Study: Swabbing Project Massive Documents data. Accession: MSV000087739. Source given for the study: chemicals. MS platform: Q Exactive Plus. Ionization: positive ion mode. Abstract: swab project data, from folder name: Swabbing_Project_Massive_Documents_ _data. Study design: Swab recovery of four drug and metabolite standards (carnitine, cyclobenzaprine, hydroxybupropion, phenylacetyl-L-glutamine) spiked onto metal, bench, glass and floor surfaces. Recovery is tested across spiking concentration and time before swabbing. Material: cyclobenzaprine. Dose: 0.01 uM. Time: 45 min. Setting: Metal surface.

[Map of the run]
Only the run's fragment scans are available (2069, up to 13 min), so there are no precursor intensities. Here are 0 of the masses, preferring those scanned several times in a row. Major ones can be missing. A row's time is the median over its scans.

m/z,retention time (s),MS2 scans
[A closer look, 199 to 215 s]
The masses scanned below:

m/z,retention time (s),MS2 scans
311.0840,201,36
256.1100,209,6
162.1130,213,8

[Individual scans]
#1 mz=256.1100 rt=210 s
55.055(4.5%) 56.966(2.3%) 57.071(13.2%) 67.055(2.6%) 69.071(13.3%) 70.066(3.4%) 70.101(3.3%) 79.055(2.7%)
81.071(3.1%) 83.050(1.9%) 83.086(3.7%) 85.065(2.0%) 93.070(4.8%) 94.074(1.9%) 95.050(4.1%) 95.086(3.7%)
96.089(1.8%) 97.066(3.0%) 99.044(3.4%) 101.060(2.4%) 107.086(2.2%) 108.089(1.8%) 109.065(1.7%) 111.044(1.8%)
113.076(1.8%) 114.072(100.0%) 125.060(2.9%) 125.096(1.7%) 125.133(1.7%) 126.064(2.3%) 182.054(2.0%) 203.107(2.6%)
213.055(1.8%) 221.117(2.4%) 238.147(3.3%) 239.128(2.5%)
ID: Ion formula probably C13H19ClNO2+. The call may need more than this one scan. Much of the strong signal is not assigned to this ion.

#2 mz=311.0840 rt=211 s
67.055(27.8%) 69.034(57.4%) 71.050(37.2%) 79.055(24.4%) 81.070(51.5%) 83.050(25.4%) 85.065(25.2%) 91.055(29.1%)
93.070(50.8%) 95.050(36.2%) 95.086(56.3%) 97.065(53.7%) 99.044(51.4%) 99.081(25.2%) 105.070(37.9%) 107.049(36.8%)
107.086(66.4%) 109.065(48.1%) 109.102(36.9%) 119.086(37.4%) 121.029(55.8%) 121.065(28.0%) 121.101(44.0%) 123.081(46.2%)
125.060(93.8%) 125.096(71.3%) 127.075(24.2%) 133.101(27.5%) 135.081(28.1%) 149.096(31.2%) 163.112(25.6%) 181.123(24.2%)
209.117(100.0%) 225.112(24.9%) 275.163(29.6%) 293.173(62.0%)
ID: Fragments with one fitting formula: 119.086 C9H11+, 109.102 C8H13+, 107.086 C8H11+, 105.070 C8H9+, 95.086 C7H11+, 93.070 C7H9+, 91.055 C7H7+, 85.065 C5H9O+, 83.050 C5H7O+, 81.070 C6H9+, 79.055 C6H7+, 71.050 C4H7O+, 69.034 C4H5O+, 67.055 C5H7+. Often a marker: 91.055 (benzyl or tropylium); isomers are possible. No formula scored well. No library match.

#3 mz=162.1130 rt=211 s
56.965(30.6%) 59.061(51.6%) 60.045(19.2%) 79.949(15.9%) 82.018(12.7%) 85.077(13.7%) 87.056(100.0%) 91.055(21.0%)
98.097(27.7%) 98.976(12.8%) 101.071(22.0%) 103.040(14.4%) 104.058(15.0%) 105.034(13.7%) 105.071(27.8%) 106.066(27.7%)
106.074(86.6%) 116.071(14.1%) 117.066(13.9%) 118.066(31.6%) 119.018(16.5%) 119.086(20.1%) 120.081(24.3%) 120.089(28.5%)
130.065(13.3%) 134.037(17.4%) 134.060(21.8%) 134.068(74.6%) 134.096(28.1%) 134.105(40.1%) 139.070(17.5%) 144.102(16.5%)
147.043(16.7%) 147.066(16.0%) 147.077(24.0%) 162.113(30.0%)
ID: The ion is C7H16NO3+. Much of the strong signal is not assigned to this ion.

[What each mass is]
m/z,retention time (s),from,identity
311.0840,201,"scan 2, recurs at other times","unknown (perhaps background, or a peak's tail)"
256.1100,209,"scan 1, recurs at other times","tentatively C13H19ClNO2+ (the spectrum may be mixed) (perhaps background, or a peak's tail)"
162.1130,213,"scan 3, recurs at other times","probably C7H16NO3+ (the spectrum may be mixed) (perhaps background, or a peak's tail)"